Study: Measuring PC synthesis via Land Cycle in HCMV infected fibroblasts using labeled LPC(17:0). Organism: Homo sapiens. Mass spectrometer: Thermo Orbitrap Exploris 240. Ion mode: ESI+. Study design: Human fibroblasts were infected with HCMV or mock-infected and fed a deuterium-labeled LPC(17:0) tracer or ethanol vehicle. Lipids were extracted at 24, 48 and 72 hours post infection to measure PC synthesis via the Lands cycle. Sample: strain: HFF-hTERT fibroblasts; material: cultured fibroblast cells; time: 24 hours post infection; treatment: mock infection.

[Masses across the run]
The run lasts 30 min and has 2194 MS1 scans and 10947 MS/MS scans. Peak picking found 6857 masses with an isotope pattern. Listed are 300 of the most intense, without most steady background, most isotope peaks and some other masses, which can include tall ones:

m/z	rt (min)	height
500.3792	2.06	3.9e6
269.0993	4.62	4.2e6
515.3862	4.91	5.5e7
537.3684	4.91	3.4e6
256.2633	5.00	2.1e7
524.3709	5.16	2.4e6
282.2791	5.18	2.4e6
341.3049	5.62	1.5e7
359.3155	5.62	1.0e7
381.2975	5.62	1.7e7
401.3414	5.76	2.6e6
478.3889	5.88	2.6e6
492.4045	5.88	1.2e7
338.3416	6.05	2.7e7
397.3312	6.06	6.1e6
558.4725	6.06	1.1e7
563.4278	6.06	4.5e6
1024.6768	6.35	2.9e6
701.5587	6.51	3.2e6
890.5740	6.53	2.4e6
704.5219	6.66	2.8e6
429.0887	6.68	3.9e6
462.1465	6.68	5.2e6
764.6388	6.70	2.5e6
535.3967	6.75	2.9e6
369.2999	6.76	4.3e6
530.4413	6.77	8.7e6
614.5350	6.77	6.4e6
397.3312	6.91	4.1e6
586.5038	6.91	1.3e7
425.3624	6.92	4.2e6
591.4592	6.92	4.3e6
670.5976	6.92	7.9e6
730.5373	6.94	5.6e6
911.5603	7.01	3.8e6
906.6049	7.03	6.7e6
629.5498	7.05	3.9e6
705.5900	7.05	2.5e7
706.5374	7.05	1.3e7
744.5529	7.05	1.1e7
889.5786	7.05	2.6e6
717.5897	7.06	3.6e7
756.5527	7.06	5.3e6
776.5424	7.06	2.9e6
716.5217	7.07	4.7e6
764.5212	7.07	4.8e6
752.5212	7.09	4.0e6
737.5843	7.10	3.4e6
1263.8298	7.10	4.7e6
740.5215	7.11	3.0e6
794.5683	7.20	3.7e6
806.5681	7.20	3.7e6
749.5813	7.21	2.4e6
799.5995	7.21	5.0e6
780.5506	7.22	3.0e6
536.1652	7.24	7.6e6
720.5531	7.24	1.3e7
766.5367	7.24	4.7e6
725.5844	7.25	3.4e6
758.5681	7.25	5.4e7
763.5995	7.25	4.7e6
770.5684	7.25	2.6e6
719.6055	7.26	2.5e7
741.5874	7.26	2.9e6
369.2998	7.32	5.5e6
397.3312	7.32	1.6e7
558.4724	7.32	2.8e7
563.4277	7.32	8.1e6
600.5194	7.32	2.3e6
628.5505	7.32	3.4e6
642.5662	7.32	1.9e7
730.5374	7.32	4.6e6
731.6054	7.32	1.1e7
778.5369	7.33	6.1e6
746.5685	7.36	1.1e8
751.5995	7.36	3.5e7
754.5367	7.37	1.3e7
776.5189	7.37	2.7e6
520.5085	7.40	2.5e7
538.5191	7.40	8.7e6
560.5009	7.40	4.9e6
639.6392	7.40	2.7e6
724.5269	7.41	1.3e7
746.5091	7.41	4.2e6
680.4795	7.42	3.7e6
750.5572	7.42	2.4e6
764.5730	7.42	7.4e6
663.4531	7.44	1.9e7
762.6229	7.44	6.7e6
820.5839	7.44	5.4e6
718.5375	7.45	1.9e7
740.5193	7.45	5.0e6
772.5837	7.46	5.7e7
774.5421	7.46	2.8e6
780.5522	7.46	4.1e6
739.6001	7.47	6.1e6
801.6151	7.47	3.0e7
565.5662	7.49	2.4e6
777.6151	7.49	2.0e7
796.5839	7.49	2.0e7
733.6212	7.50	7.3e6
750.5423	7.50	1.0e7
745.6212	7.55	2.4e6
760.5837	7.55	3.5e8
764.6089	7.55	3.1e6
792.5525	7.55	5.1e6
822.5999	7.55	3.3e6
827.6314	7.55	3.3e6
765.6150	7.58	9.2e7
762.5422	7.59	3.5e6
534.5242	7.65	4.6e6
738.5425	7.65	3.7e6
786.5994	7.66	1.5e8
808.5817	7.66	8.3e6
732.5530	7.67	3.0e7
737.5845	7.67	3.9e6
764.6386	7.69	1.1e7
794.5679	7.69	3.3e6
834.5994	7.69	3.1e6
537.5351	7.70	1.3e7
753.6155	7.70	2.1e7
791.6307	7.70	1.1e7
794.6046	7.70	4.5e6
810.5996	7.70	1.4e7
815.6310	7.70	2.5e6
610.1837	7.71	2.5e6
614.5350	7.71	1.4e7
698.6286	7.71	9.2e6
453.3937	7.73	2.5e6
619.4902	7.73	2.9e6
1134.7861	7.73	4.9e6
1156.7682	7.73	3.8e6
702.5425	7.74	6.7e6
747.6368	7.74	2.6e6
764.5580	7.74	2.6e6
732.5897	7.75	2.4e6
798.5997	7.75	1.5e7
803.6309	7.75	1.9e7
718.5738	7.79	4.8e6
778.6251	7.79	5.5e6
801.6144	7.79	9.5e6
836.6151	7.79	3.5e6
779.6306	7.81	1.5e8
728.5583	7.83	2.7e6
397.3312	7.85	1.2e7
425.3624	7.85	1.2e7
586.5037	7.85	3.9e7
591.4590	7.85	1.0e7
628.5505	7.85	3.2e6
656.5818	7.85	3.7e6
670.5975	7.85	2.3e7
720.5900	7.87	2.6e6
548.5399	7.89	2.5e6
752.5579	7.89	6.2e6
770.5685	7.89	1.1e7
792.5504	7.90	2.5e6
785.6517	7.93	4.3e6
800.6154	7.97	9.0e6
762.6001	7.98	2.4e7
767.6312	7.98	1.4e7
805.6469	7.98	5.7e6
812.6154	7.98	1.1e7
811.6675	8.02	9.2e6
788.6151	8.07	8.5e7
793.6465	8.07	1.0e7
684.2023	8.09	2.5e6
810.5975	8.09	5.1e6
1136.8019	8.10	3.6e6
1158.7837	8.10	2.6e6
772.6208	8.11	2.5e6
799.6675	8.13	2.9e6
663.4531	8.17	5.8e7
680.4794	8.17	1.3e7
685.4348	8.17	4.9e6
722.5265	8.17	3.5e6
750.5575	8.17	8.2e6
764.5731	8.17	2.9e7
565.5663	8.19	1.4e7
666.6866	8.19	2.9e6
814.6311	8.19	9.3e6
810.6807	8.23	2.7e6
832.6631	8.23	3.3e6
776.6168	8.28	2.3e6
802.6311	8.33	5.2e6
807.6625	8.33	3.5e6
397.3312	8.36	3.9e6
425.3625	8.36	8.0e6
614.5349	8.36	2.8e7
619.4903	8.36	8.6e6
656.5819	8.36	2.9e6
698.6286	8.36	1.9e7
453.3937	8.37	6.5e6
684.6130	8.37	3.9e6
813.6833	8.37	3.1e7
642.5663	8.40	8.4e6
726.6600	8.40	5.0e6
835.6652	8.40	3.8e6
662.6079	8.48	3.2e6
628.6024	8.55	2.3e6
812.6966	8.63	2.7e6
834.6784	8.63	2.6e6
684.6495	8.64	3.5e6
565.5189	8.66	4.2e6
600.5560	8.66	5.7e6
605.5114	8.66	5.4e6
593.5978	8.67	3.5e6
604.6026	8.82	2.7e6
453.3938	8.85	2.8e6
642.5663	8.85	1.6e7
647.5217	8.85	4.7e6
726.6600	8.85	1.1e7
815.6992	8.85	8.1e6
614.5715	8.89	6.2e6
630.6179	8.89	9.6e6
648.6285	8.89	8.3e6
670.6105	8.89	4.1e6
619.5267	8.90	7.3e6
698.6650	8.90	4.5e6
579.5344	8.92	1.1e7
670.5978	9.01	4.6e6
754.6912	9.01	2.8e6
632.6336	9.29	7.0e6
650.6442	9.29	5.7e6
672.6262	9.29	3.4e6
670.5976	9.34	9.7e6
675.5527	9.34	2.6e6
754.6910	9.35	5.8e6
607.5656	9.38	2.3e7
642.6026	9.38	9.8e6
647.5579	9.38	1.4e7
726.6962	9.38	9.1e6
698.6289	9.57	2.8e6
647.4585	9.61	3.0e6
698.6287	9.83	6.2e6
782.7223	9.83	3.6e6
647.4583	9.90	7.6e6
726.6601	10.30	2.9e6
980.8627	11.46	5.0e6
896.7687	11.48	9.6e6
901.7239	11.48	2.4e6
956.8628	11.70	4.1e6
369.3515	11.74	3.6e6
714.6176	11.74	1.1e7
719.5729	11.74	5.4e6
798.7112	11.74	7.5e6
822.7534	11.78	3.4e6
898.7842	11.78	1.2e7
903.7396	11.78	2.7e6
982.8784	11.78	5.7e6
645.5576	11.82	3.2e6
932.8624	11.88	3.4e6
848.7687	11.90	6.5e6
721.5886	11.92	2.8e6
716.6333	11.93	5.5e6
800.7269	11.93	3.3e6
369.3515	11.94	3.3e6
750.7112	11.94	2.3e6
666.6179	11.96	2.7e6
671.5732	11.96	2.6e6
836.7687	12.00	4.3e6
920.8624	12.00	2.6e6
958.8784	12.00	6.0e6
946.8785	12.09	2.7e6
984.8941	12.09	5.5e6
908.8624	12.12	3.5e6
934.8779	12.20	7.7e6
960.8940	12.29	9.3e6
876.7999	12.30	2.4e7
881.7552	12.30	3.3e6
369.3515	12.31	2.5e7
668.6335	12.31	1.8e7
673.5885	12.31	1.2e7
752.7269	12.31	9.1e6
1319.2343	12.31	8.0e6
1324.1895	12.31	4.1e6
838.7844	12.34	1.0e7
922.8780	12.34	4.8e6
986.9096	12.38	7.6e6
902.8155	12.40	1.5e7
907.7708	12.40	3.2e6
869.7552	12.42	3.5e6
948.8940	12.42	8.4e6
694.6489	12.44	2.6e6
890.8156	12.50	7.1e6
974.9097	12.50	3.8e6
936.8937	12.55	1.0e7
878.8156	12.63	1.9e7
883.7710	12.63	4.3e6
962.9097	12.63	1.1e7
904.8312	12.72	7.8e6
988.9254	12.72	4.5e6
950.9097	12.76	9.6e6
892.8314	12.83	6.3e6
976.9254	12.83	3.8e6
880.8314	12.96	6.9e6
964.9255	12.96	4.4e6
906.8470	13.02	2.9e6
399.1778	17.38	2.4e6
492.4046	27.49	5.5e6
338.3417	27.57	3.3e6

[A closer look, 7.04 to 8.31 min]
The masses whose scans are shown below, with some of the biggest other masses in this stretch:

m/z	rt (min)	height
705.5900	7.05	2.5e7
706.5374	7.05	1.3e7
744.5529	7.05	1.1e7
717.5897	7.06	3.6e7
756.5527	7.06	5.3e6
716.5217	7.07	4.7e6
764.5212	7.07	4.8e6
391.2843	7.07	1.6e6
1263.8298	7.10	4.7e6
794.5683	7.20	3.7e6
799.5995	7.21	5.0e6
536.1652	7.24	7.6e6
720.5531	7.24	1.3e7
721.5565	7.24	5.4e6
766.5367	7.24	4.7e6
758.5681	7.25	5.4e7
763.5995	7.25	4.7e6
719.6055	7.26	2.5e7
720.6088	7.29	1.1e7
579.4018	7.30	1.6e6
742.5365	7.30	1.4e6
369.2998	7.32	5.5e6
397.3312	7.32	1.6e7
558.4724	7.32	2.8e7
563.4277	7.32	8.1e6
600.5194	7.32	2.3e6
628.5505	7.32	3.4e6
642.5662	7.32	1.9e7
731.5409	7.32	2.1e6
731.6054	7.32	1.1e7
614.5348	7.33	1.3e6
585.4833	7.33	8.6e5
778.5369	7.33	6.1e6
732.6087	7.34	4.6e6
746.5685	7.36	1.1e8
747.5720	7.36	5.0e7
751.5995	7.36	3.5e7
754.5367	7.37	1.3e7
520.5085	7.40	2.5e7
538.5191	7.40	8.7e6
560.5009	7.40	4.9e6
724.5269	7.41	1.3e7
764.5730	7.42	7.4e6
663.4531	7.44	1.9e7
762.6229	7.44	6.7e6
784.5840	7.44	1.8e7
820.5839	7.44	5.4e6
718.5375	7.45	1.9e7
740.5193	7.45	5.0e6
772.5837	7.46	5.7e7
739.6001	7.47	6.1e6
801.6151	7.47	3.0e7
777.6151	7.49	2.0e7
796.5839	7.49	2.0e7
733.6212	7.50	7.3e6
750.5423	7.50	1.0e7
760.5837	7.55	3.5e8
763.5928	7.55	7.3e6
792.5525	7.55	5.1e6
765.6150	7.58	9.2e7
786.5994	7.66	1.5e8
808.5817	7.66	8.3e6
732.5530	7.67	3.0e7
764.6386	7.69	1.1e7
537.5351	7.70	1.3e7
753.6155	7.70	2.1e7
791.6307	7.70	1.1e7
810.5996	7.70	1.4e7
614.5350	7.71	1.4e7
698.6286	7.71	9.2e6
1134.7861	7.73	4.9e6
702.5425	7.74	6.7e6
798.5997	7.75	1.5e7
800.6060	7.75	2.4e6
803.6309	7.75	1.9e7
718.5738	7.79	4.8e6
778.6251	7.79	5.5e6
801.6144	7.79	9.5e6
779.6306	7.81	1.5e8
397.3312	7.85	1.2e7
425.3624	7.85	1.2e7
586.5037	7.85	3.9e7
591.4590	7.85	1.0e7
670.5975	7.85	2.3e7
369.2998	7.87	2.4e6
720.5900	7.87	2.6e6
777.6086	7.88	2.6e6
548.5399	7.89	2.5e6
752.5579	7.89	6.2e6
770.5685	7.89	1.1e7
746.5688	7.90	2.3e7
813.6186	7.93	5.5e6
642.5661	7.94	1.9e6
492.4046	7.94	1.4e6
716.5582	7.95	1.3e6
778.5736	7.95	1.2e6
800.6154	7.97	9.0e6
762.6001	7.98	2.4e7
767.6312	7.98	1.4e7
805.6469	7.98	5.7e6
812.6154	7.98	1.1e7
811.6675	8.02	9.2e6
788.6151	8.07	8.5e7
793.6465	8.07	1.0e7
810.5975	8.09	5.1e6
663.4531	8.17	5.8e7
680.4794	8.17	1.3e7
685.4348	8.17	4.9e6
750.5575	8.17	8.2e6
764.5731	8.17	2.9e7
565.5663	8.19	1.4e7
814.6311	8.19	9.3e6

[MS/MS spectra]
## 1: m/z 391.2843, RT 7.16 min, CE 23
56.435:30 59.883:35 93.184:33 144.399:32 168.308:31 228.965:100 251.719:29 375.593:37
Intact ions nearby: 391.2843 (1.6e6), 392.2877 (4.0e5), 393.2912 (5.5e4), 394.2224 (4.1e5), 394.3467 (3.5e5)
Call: Tentative composition C24H39O4+. This ion alone may not settle the call. Some main peaks are unassigned, so the spectrum may be mixed.

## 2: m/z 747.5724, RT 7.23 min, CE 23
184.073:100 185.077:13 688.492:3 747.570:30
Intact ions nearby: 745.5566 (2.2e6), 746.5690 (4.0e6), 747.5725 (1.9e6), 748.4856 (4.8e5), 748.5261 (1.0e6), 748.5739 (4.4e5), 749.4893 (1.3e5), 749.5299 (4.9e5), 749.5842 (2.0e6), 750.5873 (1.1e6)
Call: [M+H]+ of PC 33:1, C41H80NO8P. The selected precursor is its M+1 isotope peak.

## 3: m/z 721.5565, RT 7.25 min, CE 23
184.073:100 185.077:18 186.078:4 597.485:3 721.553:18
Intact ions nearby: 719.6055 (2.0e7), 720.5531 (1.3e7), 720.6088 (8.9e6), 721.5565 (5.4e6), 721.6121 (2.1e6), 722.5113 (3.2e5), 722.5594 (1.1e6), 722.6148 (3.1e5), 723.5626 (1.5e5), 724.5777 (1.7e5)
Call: [M+H]+ of PC 31:0, C39H78NO8P. The selected precursor is its M+1 isotope peak.

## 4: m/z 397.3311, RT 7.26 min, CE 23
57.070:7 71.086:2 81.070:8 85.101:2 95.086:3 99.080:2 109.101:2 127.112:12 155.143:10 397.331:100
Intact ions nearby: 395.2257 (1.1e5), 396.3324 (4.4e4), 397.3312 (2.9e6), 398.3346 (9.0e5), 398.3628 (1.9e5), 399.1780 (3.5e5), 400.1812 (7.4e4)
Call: Fragments: 155.143 C10H19O+, 127.112 C8H15O+. Ion formula C24H45O4+; adduct and structure open. Likely class: Fatty Acyls.
Candidates for C24H46O5 [M+H-H2O]+, with the chance of each: [2-(hydroxymethyl)-2-(octanoyloxymethyl)butyl] decanoate, CCCCCCCCCC(=O)OCC(CC)(CO)COC(=O)CCCCCCC 0.18; something else 0.82

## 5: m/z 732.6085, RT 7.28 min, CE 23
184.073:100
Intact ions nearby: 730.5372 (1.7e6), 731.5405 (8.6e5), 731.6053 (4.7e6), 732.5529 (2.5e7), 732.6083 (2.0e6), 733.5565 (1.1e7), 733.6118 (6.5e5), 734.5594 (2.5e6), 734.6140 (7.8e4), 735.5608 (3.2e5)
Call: Ion formula C41H84N2O6P+; adduct and structure open. Likely class: Sphingolipids. The selected precursor is its M+1 isotope peak. The spectrum may be mixed.

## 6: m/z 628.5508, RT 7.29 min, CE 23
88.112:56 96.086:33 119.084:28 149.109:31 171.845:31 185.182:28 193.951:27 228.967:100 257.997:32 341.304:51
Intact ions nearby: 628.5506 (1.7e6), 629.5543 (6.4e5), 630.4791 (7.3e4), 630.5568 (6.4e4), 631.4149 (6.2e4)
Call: Tentative composition C37H74NO6+. This scan alone may not settle the call. Some main peaks are unassigned, so the spectrum may be mixed.

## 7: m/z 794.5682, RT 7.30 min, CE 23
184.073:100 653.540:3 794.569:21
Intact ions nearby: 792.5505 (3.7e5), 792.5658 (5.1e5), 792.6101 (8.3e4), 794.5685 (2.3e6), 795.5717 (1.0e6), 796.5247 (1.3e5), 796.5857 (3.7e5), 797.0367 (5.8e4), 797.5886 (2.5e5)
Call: Ion C45H81NO8P+, likely [M+H]+ of C45H80NO8P; structure open. Likely class: Glycerophospholipids.

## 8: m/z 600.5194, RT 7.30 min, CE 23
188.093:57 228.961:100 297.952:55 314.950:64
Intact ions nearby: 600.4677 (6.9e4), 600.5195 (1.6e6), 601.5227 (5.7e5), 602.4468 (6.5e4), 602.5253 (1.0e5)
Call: Reads as inorganic or metal-containing ion.

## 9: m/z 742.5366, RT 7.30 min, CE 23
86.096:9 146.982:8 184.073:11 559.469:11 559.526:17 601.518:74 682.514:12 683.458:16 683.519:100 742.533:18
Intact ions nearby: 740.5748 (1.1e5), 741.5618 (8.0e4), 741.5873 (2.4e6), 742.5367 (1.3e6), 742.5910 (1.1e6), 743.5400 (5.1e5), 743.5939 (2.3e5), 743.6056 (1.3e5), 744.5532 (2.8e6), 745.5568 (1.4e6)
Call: Precursor loses C2H8NO4P to 601.518. Fragments: 601.518 C39H69O4+, 184.073 C5H15NO4P+, 86.096 C5H12N+. Tentative composition C41H77NO8P+.

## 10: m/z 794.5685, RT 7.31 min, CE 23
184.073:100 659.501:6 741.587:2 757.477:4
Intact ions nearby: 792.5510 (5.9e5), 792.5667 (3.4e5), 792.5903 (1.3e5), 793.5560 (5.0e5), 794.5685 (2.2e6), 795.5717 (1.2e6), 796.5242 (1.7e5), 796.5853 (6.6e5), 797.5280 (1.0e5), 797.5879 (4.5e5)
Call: Fragment formulas: 659.501 C37H72O7P+, 184.073 C5H15NO4P+. Tentative composition C45H81NO8P+. Likely class: Glycerophospholipids.

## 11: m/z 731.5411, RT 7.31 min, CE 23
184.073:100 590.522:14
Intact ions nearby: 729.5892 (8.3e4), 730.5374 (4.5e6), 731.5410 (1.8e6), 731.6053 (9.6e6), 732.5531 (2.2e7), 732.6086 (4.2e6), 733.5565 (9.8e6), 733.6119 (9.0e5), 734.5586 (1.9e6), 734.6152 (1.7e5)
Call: Ion formula C40H77NO8P+; adduct and structure open. Likely class: Glycerophospholipids. The selected precursor is its M+1 isotope peak. The spectrum may be mixed.

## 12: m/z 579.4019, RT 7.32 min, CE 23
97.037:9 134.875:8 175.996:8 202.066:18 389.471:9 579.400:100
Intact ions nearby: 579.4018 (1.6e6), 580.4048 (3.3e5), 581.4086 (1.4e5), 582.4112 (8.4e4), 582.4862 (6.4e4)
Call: Ion formula C32H60KO6+; adduct and structure open. This ion alone may not settle the call.

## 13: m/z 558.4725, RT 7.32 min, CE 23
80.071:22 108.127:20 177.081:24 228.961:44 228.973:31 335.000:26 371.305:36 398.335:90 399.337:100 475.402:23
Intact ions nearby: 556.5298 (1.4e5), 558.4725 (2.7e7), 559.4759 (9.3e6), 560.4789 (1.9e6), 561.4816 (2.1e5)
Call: Elutes with scan 12, and together they fit one molecule, C32H60O6, as [M+K]+ there and [M+NH4]+ here. That would make the ion C32H64NO6+.

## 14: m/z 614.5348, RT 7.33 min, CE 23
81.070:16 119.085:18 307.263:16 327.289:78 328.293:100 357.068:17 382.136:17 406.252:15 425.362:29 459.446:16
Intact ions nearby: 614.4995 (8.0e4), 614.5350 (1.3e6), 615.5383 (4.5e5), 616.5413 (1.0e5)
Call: Peaks explained: 425.362 C26H49O4+, 327.289 C20H39O3+, 307.263 C20H35O2+, 119.085 C9H11+. Tentative composition C36H72NO6+.

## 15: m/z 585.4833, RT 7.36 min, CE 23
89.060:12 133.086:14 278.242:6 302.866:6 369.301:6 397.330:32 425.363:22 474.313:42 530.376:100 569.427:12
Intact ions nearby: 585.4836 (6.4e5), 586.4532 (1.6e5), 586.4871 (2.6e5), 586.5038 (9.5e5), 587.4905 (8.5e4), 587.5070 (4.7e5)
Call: No formula scored well. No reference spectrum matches.

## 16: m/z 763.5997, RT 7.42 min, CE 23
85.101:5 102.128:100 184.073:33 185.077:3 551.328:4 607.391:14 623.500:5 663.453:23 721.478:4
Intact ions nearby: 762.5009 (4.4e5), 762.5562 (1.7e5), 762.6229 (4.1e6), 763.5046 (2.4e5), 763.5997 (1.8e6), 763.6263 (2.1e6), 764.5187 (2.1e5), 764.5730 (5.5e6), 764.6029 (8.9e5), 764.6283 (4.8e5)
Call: No formula scored well. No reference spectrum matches. The spectrum may be mixed.

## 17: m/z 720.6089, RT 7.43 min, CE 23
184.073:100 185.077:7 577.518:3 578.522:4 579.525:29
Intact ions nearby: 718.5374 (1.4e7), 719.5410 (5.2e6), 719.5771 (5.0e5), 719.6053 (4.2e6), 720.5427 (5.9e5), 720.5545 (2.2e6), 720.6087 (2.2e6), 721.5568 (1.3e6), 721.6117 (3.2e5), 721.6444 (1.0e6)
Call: [M+H]+ of SM 35:0;O2, C40H83N2O6P. The selected precursor is its M+1 isotope peak. The spectrum may be mixed.

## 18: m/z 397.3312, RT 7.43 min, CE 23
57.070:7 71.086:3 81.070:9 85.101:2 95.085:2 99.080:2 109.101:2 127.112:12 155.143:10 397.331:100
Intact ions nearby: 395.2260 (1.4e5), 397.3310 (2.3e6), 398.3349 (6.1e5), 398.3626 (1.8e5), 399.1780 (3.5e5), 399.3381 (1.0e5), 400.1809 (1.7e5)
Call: Ion formula C24H45O4+; adduct and structure open. Likely class: Fatty Acyls.
Candidates for C24H46O5 [M+H-H2O]+, with the chance of each: [2-(hydroxymethyl)-2-(octanoyloxymethyl)butyl] decanoate, CCCCCCCCCC(=O)OCC(CC)(CO)COC(=O)CCCCCCC 0.18; something else 0.82

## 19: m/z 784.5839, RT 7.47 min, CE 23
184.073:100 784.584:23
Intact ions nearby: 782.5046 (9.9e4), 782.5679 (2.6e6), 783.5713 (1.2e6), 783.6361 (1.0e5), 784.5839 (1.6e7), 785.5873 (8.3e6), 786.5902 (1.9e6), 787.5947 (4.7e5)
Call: Ion C44H83NO8P+, likely [M+H]+ of C44H82NO8P; structure open. This scan alone may not settle the call.

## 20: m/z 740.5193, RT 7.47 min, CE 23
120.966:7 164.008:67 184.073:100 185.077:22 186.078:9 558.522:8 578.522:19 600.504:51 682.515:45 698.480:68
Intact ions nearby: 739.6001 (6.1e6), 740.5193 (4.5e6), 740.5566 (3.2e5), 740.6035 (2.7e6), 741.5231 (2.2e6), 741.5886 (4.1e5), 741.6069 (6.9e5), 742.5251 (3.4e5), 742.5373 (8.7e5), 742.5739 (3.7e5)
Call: Fragment formulas: 558.522 C35H69NNaO2+, 164.008 C2H8NNaO4P+. Tentative composition C39H76NNaO8P+. Likely class: Glycerophospholipids.

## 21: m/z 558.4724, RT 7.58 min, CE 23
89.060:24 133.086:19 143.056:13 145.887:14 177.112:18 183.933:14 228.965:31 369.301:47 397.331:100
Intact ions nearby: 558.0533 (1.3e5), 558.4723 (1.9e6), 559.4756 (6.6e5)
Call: This mass peaks at the same time as that of scan 12, and the two masses fit one molecule, C32H60O6, as [M+K]+ there and [M+NH4]+ here. That would make the ion C32H64NO6+.

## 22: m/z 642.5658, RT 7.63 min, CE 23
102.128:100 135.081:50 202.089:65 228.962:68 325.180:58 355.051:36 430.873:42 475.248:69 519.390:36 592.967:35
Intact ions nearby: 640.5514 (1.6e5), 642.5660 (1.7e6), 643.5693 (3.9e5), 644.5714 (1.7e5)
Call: Ion formula C38H76NO6+; adduct and structure open. This scan alone may not settle the call. Some main peaks are unassigned, so the spectrum may be mixed.

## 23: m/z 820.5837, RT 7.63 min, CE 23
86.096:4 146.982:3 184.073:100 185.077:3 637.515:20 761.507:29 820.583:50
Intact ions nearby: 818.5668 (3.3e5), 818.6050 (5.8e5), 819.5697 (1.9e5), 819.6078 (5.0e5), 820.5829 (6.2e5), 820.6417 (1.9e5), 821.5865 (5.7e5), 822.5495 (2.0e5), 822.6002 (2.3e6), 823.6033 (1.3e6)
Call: Tentative composition C47H83NO8P+. The call may need more than this one scan.

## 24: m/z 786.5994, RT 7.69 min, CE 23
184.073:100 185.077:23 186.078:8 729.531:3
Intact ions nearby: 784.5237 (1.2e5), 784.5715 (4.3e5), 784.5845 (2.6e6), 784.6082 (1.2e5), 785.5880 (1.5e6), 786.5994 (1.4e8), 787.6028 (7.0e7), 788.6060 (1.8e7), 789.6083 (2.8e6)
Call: Level 3: PC 36:2 | C44H84NO8P | [M+H]+.

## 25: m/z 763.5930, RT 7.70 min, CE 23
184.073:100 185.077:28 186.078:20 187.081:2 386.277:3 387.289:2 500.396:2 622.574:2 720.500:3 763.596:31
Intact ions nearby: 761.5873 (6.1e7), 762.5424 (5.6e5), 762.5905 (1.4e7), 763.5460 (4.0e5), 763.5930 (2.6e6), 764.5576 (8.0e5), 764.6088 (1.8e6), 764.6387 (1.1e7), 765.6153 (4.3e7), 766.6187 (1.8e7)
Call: Tentative composition C41H84N2O8P+.

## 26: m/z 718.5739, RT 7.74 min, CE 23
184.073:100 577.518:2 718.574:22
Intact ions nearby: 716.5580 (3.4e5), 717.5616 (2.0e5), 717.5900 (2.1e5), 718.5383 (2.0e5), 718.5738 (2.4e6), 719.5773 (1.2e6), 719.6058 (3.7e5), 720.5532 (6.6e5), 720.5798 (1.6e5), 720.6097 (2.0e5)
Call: Likely the lipid PC O-32:1 (C40H80NO7P, [M+H]+).

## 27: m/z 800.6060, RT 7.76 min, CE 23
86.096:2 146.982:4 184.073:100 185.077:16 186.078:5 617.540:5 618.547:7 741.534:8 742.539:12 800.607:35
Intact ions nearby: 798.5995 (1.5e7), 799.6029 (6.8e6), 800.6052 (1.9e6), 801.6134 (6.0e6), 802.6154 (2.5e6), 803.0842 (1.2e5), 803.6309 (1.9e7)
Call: Tentative composition C45H85NO8P+.

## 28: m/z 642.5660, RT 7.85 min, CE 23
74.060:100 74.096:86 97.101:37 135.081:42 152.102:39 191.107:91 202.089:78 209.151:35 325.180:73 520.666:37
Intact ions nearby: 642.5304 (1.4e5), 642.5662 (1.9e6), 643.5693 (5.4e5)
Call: Tentative composition C38H76NO6+. This scan alone may not settle the call.

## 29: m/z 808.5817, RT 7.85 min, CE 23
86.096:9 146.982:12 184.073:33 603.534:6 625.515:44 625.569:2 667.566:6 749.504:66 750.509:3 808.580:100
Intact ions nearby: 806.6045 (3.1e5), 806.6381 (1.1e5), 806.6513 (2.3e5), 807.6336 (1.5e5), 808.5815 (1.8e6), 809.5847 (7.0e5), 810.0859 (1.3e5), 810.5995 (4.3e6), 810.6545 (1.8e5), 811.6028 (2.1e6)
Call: Elutes with scan 24, and the two masses fit one molecule, C44H84NO8P, as [M+H]+ there and [M+Na]+ here. So this ion is probably C44H84NNaO8P+.

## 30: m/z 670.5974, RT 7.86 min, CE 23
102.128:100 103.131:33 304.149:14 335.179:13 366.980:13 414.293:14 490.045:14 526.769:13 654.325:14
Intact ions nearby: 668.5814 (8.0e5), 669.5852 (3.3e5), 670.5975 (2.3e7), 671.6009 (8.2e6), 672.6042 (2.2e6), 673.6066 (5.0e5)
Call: Tentative composition C40H80NO6+. Some main peaks are unassigned, so the spectrum may be mixed.

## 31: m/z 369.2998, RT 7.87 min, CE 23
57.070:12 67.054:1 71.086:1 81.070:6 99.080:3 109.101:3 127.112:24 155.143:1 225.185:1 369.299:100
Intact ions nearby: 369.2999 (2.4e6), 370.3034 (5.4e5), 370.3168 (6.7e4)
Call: Assigned ions: 127.112 C8H15O+, 81.070 C6H9+, 57.070 C4H9+. Tentative composition C22H41O4+.

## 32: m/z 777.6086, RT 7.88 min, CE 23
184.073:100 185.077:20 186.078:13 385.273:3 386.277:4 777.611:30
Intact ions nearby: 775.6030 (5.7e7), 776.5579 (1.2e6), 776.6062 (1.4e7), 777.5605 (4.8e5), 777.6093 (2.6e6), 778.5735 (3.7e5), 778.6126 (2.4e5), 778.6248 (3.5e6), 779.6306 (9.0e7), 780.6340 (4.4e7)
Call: Tentatively the lipid PC 34:1 (C42H82NO8P, [M+NH4]+). This ion alone may not settle the call.

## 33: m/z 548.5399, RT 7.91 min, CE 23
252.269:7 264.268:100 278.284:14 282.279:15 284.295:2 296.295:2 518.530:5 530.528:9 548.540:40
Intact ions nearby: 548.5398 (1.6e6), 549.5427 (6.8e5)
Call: The fragments point to ceramide: Cer 18:1;O2/18:0, C36H71NO3, [M+H-H2O]+.

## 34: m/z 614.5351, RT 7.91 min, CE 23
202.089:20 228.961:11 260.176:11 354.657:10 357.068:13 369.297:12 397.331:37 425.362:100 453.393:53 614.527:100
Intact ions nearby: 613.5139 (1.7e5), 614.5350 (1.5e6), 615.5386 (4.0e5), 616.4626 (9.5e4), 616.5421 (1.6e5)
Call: Ranked ion formulas (unconfirmed): C36H72NO6+ 0.85. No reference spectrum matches.

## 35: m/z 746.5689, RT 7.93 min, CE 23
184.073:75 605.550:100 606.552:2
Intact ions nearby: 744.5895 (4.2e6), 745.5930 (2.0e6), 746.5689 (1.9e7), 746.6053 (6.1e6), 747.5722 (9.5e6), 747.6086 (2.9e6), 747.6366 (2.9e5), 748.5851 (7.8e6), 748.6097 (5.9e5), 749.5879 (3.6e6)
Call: Ion formula C41H81NO8P+; adduct and structure open. Likely class: Glycerophospholipids.

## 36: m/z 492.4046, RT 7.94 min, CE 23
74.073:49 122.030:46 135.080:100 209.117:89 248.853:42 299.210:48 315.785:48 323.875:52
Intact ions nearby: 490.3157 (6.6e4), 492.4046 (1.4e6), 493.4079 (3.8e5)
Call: Tentative composition C30H54NO4+.

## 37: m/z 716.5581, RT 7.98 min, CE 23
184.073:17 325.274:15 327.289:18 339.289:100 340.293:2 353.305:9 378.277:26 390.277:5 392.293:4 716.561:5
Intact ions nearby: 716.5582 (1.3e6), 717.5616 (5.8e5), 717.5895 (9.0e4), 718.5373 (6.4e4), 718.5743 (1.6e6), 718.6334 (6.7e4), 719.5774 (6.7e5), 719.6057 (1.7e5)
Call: Ion formula C40H79NO7P+; adduct and structure open. Likely class: Glycerophospholipids.

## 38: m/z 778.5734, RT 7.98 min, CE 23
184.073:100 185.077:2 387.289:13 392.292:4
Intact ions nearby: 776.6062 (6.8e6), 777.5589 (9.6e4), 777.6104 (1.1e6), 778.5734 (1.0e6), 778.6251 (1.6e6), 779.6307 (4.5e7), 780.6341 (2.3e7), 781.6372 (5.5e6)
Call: Ion formula C45H81NO7P+; adduct and structure open. Likely class: Glycerophospholipids.

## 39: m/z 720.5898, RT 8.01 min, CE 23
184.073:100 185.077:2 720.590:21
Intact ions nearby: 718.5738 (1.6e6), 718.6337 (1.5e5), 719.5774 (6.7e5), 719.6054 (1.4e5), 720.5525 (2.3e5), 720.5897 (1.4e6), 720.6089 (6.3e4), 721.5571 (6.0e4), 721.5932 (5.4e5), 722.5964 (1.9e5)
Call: Likely the lipid PC O-32:0 (C40H82NO7P, [M+H]+).

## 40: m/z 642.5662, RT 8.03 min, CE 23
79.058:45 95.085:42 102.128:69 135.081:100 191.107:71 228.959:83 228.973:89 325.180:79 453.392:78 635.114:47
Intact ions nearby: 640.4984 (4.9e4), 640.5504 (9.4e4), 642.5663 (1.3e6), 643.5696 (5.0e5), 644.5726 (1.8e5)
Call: Tentative composition C38H76NO6+.

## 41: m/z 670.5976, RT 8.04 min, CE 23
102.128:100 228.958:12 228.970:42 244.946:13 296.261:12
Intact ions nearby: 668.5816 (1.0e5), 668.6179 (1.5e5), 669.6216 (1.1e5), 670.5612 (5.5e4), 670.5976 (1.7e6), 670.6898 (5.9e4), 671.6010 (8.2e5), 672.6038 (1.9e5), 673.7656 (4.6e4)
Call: Ion formula C40H80NO6+; adduct and structure open. Likely class: Glycerolipids. This scan alone may not settle the call.

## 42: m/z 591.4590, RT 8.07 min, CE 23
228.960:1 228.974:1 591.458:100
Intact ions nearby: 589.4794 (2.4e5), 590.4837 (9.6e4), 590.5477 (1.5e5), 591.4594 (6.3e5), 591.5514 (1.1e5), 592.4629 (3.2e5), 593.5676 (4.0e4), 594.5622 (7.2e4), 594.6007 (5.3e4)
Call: Tentative composition C34H64NaO6+. This ion alone may not settle the call.

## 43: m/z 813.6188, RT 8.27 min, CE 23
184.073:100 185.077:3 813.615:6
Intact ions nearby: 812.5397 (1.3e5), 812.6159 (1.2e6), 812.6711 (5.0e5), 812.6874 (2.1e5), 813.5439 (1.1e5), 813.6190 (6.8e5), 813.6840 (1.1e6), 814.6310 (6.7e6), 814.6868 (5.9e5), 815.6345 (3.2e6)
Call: [M+H]+ of PC 38:3, C46H86NO8P. The selected precursor is its M+1 isotope peak. The spectrum may be mixed.

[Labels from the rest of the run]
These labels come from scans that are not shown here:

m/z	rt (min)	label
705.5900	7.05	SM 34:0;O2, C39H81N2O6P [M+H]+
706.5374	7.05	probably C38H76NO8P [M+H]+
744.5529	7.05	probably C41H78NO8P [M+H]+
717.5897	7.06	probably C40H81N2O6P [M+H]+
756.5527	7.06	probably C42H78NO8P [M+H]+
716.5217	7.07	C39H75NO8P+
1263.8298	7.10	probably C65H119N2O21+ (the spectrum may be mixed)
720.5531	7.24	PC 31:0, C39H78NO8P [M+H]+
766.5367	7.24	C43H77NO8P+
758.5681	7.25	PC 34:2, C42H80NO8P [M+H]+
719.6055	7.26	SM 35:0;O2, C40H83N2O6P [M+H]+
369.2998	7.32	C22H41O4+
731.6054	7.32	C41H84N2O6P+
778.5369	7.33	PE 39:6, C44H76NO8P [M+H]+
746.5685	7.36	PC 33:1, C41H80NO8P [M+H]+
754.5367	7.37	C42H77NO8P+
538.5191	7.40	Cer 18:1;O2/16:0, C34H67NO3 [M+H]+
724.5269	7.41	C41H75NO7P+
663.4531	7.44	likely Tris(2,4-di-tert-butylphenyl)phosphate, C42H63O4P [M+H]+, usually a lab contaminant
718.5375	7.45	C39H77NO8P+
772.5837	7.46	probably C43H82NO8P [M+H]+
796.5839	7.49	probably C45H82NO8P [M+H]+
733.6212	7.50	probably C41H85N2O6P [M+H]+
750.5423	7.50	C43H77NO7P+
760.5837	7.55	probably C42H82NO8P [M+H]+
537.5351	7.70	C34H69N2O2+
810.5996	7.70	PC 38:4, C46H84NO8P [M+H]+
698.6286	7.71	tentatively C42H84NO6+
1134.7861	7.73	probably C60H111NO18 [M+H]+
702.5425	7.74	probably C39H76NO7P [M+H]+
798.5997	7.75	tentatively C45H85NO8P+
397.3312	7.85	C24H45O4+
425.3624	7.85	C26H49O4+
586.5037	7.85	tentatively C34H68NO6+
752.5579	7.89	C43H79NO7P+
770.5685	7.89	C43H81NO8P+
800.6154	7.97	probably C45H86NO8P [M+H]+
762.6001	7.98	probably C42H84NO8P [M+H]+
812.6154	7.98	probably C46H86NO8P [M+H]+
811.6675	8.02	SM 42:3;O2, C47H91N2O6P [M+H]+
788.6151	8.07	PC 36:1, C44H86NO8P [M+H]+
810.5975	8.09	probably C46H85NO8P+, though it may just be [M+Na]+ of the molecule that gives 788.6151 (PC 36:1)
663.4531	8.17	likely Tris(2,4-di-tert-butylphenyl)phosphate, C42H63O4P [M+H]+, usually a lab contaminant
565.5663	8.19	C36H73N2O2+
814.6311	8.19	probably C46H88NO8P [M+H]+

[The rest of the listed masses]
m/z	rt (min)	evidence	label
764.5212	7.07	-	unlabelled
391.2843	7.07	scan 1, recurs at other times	tentatively C24H39O4+ (the spectrum may be mixed) (perhaps background, or a peak's tail)
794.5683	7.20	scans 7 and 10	probably C45H80NO8P [M+H]+
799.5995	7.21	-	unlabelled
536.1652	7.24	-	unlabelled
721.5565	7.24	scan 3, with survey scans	probably an isotope peak of 720.5531
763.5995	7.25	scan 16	unlabelled
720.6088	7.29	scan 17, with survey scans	probably an isotope peak of 719.6055
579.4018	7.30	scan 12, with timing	probably [M+K]+ of the molecule that gives 558.4724 (tentatively C32H60O6)
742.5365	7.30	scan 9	tentatively C41H77NO8P+
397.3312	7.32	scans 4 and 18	C24H45O4+
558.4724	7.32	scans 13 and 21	tentatively C32H64NO6+ (the spectrum may be mixed), which with 563.4277 and 579.4018 fits [M+NH4]+ of C32H60O6
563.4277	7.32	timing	probably [M+Na]+ of the molecule that gives 558.4724 (tentatively C32H60O6)
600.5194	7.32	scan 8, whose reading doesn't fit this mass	unlabelled
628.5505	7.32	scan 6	tentatively C37H74NO6+ (the spectrum may be mixed)
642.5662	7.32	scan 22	probably C38H76NO6+ (the spectrum may be mixed)
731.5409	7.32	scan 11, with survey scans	probably an isotope peak of 730.5374
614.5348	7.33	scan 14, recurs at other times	tentatively C36H72NO6+ (perhaps background, or a peak's tail)
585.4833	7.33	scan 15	unlabelled
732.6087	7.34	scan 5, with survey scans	probably an isotope peak of 731.6054
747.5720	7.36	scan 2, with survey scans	probably an isotope peak of 746.5685
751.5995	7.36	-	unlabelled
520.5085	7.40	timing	probably [M+H-H2O]+ of the molecule that gives 538.5191 (Cer 18:1;O2/16:0)
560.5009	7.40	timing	probably [M+Na]+ of the molecule that gives 538.5191 (Cer 18:1;O2/16:0)
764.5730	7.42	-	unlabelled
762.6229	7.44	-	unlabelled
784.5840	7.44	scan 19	probably C44H82NO8P [M+H]+
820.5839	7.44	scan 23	tentatively C47H83NO8P+
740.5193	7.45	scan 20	tentatively C39H76NNaO8P+
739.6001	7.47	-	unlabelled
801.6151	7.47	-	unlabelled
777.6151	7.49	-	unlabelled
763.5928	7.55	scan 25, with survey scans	probably an isotope peak of 760.5837, and not the ion that its scan alone suggests
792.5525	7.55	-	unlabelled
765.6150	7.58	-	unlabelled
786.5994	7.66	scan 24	PC 36:2, C44H84NO8P [M+H]+
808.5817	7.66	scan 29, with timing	probably [M+Na]+ of the molecule that gives 786.5994 (PC 36:2)
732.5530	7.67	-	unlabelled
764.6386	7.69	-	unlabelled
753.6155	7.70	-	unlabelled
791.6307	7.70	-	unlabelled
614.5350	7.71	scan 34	unlabelled
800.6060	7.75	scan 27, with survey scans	probably an isotope peak of 798.5997
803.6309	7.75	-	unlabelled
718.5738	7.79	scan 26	likely PC O-32:1, C40H80NO7P [M+H]+
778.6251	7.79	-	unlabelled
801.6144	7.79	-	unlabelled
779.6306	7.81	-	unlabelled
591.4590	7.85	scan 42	tentatively C34H64NaO6+
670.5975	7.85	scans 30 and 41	tentatively C40H80NO6+ (the spectrum may be mixed)
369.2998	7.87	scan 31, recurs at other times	tentatively C22H41O4+ (perhaps background, or a peak's tail)
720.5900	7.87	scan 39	likely PC O-32:0, C40H82NO7P [M+H]+
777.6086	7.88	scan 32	tentatively PC 34:1, C42H82NO8P [M+NH4]+
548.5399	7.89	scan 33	Cer 18:1;O2/18:0, C36H71NO3 [M+H-H2O]+
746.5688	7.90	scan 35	C41H81NO8P+
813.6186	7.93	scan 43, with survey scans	probably an isotope peak of 812.6154
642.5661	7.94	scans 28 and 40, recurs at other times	tentatively C38H76NO6+ (perhaps background, or a peak's tail)
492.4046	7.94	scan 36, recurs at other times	tentatively C30H54NO4+ (perhaps background, or a peak's tail)
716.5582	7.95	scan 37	C40H79NO7P+
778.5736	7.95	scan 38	C45H81NO7P+
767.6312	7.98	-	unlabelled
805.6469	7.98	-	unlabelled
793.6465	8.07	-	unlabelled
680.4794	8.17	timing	probably [M+NH4]+ of the molecule that gives 663.4531 (likely Tris(2,4-di-tert-butylphenyl)phosphate), usually a lab contaminant
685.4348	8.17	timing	probably [M+Na]+ of the molecule that gives 663.4531 (likely Tris(2,4-di-tert-butylphenyl)phosphate), usually a lab contaminant
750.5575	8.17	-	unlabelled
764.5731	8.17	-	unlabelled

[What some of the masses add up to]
- At 7.32 min, 3 masses probably come from one molecule, C32H60O6: 558.4724 [M+NH4]+, 563.4277 [M+Na]+ and 579.4018 [M+K]+.
- At 7.40 min, 3 masses probably come from one molecule, Cer 18:1;O2/16:0 (C34H67NO3): 538.5191 [M+H]+, 560.5009 [M+Na]+ and 520.5085 [M+H-H2O]+.
- At 7.66 min, 2 masses probably come from one molecule, PC 36:2 (C44H84NO8P): 786.5994 [M+H]+ and 808.5817 [M+Na]+.
- At 8.17 min, 3 masses probably come from one molecule, likely Tris(2,4-di-tert-butylphenyl)phosphate (C42H63O4P), usually a lab contaminant: 663.4531 [M+H]+, 685.4348 [M+Na]+ and 680.4794 [M+NH4]+.